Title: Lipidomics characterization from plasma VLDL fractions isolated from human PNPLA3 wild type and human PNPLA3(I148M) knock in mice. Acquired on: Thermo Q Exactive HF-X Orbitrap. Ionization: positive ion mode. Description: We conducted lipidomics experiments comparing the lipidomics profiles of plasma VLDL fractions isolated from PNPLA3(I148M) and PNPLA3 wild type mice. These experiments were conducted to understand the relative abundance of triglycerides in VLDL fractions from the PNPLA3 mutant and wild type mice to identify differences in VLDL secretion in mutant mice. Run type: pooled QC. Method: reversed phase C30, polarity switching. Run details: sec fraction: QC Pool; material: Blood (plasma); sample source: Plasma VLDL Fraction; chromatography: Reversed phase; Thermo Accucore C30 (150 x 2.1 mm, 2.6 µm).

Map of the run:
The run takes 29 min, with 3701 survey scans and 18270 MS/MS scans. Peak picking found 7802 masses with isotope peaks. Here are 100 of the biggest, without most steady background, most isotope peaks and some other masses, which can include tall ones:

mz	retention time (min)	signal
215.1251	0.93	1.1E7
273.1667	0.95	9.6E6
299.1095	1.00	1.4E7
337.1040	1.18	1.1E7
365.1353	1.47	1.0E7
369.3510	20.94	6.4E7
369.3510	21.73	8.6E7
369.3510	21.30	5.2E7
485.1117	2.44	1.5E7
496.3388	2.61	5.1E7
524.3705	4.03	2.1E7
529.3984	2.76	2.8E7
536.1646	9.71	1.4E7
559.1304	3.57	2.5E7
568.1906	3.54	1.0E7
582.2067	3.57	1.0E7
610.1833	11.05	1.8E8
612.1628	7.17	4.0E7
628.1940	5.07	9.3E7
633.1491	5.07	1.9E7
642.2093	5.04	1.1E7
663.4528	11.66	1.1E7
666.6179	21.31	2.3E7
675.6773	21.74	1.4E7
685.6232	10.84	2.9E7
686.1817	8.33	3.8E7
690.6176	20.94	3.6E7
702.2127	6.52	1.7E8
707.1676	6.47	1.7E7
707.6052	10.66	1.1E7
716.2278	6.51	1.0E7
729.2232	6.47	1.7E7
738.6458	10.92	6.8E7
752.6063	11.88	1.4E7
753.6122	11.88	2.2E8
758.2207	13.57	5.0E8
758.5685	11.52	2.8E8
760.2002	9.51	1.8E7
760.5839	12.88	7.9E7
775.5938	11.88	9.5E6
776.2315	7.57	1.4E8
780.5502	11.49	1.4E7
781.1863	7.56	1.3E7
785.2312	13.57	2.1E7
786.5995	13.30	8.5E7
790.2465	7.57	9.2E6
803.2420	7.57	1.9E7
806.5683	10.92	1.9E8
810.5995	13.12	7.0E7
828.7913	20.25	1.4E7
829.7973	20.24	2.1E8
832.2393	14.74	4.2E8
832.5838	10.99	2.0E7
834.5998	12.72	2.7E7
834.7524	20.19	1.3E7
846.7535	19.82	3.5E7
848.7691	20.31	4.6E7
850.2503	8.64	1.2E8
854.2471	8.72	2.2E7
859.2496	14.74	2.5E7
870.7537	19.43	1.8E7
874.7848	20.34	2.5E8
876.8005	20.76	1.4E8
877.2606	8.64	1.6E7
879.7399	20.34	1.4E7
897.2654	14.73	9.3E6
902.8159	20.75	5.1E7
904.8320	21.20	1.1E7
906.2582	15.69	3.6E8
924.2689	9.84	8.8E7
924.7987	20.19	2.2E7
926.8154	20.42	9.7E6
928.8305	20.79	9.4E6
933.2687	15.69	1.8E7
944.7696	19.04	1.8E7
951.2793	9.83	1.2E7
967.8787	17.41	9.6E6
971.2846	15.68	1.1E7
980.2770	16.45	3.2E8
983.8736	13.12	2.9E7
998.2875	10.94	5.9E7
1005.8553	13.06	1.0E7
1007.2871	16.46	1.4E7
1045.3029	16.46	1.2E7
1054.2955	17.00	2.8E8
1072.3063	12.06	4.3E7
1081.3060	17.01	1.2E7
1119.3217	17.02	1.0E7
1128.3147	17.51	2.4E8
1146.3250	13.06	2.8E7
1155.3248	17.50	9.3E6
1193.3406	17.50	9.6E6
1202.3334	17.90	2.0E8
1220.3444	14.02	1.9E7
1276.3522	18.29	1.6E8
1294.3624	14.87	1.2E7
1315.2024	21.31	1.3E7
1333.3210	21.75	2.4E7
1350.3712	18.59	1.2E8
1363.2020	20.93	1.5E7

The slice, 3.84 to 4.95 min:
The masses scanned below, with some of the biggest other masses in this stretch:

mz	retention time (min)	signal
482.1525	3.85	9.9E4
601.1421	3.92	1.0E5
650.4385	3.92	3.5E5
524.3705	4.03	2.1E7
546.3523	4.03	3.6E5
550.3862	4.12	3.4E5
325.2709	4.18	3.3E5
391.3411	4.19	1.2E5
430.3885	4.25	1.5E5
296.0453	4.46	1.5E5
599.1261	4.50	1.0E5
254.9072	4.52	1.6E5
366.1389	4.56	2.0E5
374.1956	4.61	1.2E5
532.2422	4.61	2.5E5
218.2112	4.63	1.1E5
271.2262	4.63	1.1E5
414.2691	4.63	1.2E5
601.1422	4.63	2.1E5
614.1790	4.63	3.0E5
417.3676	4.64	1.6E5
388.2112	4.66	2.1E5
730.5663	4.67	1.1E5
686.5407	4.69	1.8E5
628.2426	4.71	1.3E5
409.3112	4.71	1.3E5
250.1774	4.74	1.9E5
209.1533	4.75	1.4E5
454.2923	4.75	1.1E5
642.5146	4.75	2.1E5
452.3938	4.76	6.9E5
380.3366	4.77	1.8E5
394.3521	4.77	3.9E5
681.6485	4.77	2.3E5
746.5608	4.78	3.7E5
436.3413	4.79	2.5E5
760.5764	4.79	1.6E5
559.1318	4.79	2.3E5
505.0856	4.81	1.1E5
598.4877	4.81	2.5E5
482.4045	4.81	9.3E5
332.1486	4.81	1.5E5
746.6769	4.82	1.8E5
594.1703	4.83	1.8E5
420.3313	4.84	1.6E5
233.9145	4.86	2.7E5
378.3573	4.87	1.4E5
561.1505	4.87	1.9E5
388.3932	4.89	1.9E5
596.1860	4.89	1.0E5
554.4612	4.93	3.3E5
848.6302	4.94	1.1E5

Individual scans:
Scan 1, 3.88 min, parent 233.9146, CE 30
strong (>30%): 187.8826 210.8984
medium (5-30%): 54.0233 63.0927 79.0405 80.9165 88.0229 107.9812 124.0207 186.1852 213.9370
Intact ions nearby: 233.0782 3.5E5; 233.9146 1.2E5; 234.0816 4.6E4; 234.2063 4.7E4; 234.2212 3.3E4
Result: Likely inorganic or metal-containing ion. This scan alone may not settle the call. The spectrum may be mixed.

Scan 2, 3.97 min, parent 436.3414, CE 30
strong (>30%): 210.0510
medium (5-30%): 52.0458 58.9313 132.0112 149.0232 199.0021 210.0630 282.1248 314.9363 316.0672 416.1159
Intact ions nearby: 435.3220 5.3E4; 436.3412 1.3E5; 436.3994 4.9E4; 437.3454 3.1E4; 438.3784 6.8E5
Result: Tentative composition C26H46NO4+. Much of the strong signal is not assigned to this ion.

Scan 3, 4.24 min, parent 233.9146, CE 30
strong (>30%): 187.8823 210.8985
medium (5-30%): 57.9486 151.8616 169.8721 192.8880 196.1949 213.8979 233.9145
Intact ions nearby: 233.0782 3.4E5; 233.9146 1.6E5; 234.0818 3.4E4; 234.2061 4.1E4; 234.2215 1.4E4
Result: Likely inorganic or metal-containing ion.

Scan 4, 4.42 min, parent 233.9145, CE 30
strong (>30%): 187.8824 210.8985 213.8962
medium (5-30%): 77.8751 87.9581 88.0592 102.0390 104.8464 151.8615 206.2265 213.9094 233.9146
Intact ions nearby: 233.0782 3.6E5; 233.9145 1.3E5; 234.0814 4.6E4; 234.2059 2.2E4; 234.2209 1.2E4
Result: Likely inorganic or metal-containing ion.

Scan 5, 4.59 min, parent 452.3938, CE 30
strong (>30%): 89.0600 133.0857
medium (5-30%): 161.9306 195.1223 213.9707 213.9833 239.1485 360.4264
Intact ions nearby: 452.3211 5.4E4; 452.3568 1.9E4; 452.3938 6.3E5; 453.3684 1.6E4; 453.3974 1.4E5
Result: Tentatively CCCCCCCCCCCCCCOCCOCCOCCOCCOCCO or a related isomer (C24H50O6, [M+NH4]+).
Peaks: 195.1223 C8H19O5+ | 239.1485 C10H23O6+
Candidates for C24H50O6 [M+NH4]+, with the chance of each: CCCCCCCCCCCCCCOCCOCCOCCOCCOCCO: 0.42 | none of these: 0.58

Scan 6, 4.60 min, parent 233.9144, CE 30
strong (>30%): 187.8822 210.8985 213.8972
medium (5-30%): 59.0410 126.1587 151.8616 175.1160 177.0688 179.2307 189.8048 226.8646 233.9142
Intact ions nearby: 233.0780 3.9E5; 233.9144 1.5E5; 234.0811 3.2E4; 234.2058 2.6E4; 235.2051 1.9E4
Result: Likely inorganic or metal-containing ion.

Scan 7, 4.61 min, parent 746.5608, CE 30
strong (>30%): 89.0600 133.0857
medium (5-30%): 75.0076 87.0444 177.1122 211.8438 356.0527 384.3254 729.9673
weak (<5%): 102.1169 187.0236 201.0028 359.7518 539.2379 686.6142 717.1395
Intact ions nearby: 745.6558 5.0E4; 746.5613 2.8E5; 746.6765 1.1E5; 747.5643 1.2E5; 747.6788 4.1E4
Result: Tentatively CCCCCCCCCCCCCOCCOCCOCCOCCOCCOCCOCCOCCOCCOCCOCCOCCO or a related isomer (C37H76O13, [M+NH4]+).
Peaks: 75.0076 C2H3O3+ | 87.0444 C4H7O2+ | 89.0600 C4H9O2+ | 133.0857 C6H13O3+ | 177.1122 C8H17O4+ | 187.0236 C7H7O6+ | 384.3254 C26H42NO+
Candidates for C37H76O13 [M+NH4]+, with the chance of each: CCCCCCCCCCCCCOCCOCCOCCOCCOCCOCCOCCOCCOCCOCCOCCOCCO: 0.39 | CC(C)CCCCCCCCCCOCCOCCOCCOCCOCCOCCOCCOCCOCCOCCOCCOCCO: 0.04 | none of these: 0.57

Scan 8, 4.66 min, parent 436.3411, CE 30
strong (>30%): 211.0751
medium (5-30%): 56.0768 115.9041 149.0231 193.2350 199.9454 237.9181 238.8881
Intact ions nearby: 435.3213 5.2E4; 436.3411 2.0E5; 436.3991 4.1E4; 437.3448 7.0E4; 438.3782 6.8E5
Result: Tentative composition C26H46NO4+. This scan alone may not settle the call.

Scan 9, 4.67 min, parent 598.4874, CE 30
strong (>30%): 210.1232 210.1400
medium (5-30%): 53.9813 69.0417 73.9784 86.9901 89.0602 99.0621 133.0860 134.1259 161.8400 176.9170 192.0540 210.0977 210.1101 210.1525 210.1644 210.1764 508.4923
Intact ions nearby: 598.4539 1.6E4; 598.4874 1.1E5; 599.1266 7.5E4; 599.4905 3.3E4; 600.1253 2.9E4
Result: Tentative composition C31H68NO9+. This scan alone may not settle the call.

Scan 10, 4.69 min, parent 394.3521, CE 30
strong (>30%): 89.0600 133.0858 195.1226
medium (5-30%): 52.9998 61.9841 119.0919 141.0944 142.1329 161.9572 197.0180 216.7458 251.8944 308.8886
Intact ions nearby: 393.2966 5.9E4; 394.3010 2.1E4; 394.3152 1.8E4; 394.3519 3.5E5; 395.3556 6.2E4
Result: Tentative composition C21H48NO5+. The call may need more than this one scan.
Peaks: 195.1226 C8H19O5+ (loss of C13H29N)
Candidates for C21H44O5 [M+NH4]+, with the chance of each: 2-[2-[2-(2-tridecoxyethoxy)ethoxy]ethoxy]ethanol, CCCCCCCCCCCCCOCCOCCOCCOCCO: 0.11 | none of these: 0.89

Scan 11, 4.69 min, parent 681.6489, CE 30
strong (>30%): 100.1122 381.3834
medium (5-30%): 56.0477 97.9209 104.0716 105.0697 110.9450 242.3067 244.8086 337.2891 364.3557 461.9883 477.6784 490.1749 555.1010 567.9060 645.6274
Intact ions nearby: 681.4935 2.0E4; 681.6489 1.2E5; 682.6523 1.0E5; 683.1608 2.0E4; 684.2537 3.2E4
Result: Tentative composition C42H85N2O4+.
Peaks: 100.1122 C6H14N+ | 104.0716 C4H10NO2+ | 105.0697 C8H9+ | 337.2891 C25H37+ | 381.3834 C24H49N2O+
Candidates for C42H84N2O4 [M+H]+, with the chance of each: CCCCCCC(O)CCCCCCCCCCC(=O)NCCCCCCNC(=O)CCCCCCCCCCC(O)CCCCCC: 0.42 | none of these: 0.58

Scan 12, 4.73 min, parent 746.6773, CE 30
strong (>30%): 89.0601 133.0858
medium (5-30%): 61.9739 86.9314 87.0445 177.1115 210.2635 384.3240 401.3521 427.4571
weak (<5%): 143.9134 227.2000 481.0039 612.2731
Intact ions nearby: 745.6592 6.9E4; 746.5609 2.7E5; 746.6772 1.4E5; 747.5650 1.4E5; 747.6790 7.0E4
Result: By mass alone: 133.0858 C6H13O3+, 89.0601 C4H9O2+, 87.0445 C4H7O2+. Commonly read as 133.0858 (polyethylene glycol unit), 89.0601 (polyethylene glycol unit), though other structures fit. No confident formula. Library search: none. The spectrum may be mixed.

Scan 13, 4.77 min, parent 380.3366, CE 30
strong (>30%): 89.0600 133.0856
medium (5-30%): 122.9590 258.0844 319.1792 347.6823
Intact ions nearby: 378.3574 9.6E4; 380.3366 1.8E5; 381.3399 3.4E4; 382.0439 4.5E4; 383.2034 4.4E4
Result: Tentatively 3,6,9,12-Tetraoxatetracosan-1-ol, CCCCCCCCCCCCOCCOCCOCCOCCO or a related isomer (C20H42O5, [M+NH4]+).

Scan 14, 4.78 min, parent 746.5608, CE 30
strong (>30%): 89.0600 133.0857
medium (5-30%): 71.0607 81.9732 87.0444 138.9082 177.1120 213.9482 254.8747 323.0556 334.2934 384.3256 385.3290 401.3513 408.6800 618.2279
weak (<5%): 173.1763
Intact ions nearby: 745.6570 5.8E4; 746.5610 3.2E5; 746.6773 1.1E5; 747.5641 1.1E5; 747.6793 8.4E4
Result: Tentative composition C37H80NO13+. Class: Organooxygen compounds. This scan alone may not settle the call.
Peaks: 87.0444 C4H7O2+ | 89.0600 C4H9O2+ | 133.0857 C6H13O3+ | 177.1120 C8H17O4+ | 384.3256 C26H42NO+

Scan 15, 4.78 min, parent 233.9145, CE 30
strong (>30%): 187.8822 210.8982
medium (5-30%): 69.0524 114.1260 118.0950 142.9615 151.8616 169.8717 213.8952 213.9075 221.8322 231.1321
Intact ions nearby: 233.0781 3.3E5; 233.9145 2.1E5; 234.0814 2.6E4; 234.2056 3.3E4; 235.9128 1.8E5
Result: Likely inorganic or metal-containing ion.

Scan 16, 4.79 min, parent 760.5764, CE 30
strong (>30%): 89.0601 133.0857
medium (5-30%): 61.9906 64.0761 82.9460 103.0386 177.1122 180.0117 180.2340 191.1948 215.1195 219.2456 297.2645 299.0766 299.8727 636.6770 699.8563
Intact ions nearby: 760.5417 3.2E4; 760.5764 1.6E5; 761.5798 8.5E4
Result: Tentatively CCCCCCCCCCCCCCOCCOCCOCCOCCOCCOCCOCCOCCOCCOCCOCCOCCO or a related isomer (C38H78O13, [M+NH4]+). This scan alone may not settle the call.
Peaks: 89.0601 C4H9O2+ | 103.0386 C4H7O3+ | 133.0857 C6H13O3+ | 177.1122 C8H17O4+

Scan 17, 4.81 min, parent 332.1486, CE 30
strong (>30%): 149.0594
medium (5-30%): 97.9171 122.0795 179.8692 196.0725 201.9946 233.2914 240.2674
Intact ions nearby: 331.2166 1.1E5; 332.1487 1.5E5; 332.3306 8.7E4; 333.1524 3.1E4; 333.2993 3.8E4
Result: Tentative composition C18H22NO5+.
Peaks: 149.0594 C9H9O2+ (loss of C9H13NO3)

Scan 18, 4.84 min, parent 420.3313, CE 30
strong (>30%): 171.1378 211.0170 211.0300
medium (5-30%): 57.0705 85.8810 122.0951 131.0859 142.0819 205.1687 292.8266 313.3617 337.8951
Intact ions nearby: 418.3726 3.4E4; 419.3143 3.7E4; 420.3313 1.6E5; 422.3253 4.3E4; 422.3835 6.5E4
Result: Tentative composition C22H46NO6+.

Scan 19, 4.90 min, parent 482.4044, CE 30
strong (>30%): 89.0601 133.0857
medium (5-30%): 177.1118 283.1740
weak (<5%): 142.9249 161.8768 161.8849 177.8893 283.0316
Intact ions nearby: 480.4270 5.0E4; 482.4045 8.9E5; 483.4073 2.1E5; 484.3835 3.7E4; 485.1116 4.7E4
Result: Likely formula C25H52O7 ([M+NH4]+, ion C25H56NO7+). Class: Organooxygen compounds.
Candidates for C25H52O7 [M+NH4]+, with the chance of each: CCCCCCCCCCCCCOCCOCCOCCOCCOCCOCCO: 0.28 | CCCCCCCCCCCC(C)OCCOCCOCCOCCOCCOCCO (in silico): 0.06 | none of these: 0.66

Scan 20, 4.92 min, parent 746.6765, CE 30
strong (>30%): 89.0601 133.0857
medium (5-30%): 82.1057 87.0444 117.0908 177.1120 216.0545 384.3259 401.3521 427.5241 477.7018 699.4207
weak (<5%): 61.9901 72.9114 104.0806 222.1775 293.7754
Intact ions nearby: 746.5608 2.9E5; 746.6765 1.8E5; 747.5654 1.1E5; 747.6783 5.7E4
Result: By mass alone: 133.0857 C6H13O3+, 117.0908 C6H13O2+, 89.0601 C4H9O2+, 87.0444 C4H7O2+. Commonly read as 133.0857 (polyethylene glycol unit), 89.0601 (polyethylene glycol unit), though other structures fit. No confident formula. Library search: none. The spectrum may be mixed.

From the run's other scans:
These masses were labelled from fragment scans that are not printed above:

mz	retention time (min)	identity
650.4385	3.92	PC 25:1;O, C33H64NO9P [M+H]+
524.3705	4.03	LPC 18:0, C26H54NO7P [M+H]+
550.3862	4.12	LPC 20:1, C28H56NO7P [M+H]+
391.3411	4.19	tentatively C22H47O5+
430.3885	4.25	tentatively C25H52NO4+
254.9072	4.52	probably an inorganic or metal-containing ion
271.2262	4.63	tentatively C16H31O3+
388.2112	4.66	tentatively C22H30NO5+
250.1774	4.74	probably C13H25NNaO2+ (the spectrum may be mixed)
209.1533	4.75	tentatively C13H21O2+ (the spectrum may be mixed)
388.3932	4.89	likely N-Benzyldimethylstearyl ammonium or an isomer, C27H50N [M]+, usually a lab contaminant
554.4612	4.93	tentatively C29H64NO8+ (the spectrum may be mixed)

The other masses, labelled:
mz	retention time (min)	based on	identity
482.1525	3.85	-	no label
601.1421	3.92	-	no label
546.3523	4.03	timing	probably [M+Na]+ of the molecule that gives 524.3705 (LPC 18:0)
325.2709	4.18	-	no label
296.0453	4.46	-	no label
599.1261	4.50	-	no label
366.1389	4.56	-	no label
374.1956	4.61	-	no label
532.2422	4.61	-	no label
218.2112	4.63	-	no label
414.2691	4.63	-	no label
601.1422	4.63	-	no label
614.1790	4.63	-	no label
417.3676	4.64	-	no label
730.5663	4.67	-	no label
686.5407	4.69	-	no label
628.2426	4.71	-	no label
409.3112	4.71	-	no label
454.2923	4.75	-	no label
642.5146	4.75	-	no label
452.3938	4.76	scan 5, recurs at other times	tentatively CCCCCCCCCCCCCCOCCOCCOCCOCCOCCO or an isomer, C24H50O6 [M+NH4]+, usually a lab contaminant (perhaps background, or a peak's tail)
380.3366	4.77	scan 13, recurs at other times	tentatively 3,6,9,12-Tetraoxatetracosan-1-ol or an isomer, C20H42O5 [M+NH4]+, usually a lab contaminant (perhaps background, or a peak's tail)
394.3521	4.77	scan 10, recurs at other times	tentatively C21H48NO5+ (perhaps background, or a peak's tail)
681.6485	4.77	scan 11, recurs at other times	tentatively C42H85N2O4+ (perhaps background, or a peak's tail)
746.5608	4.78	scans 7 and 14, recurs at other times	tentatively CCCCCCCCCCCCCOCCOCCOCCOCCOCCOCCOCCOCCOCCOCCOCCOCCO or an isomer, C37H76O13 [M+NH4]+, usually a lab contaminant (perhaps background, or a peak's tail)
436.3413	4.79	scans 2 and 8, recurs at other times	tentatively C26H46NO4+ (the spectrum may be mixed) (perhaps background, or a peak's tail)
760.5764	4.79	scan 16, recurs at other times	tentatively CCCCCCCCCCCCCCOCCOCCOCCOCCOCCOCCOCCOCCOCCOCCOCCOCCO or an isomer, C38H78O13 [M+NH4]+, usually a lab contaminant (perhaps background, or a peak's tail)
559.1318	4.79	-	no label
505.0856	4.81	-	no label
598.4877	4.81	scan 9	tentatively C31H68NO9+
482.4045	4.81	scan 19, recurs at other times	probably C25H52O7 [M+NH4]+ (perhaps background, or a peak's tail)
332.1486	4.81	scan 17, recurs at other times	tentatively C18H22NO5+ (perhaps background, or a peak's tail)
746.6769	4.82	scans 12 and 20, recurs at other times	no label (perhaps background, or a peak's tail)
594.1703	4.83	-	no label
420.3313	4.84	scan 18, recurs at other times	tentatively C22H46NO6+ (perhaps background, or a peak's tail)
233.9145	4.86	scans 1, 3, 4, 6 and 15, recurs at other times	probably an inorganic or metal-containing ion (perhaps background, or a peak's tail)
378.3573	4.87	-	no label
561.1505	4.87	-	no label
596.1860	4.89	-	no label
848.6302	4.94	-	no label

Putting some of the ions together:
- At 4.03 min, 2 masses probably come from one molecule, LPC 18:0 (C26H54NO7P): 524.3705 [M+H]+ and 546.3523 [M+Na]+.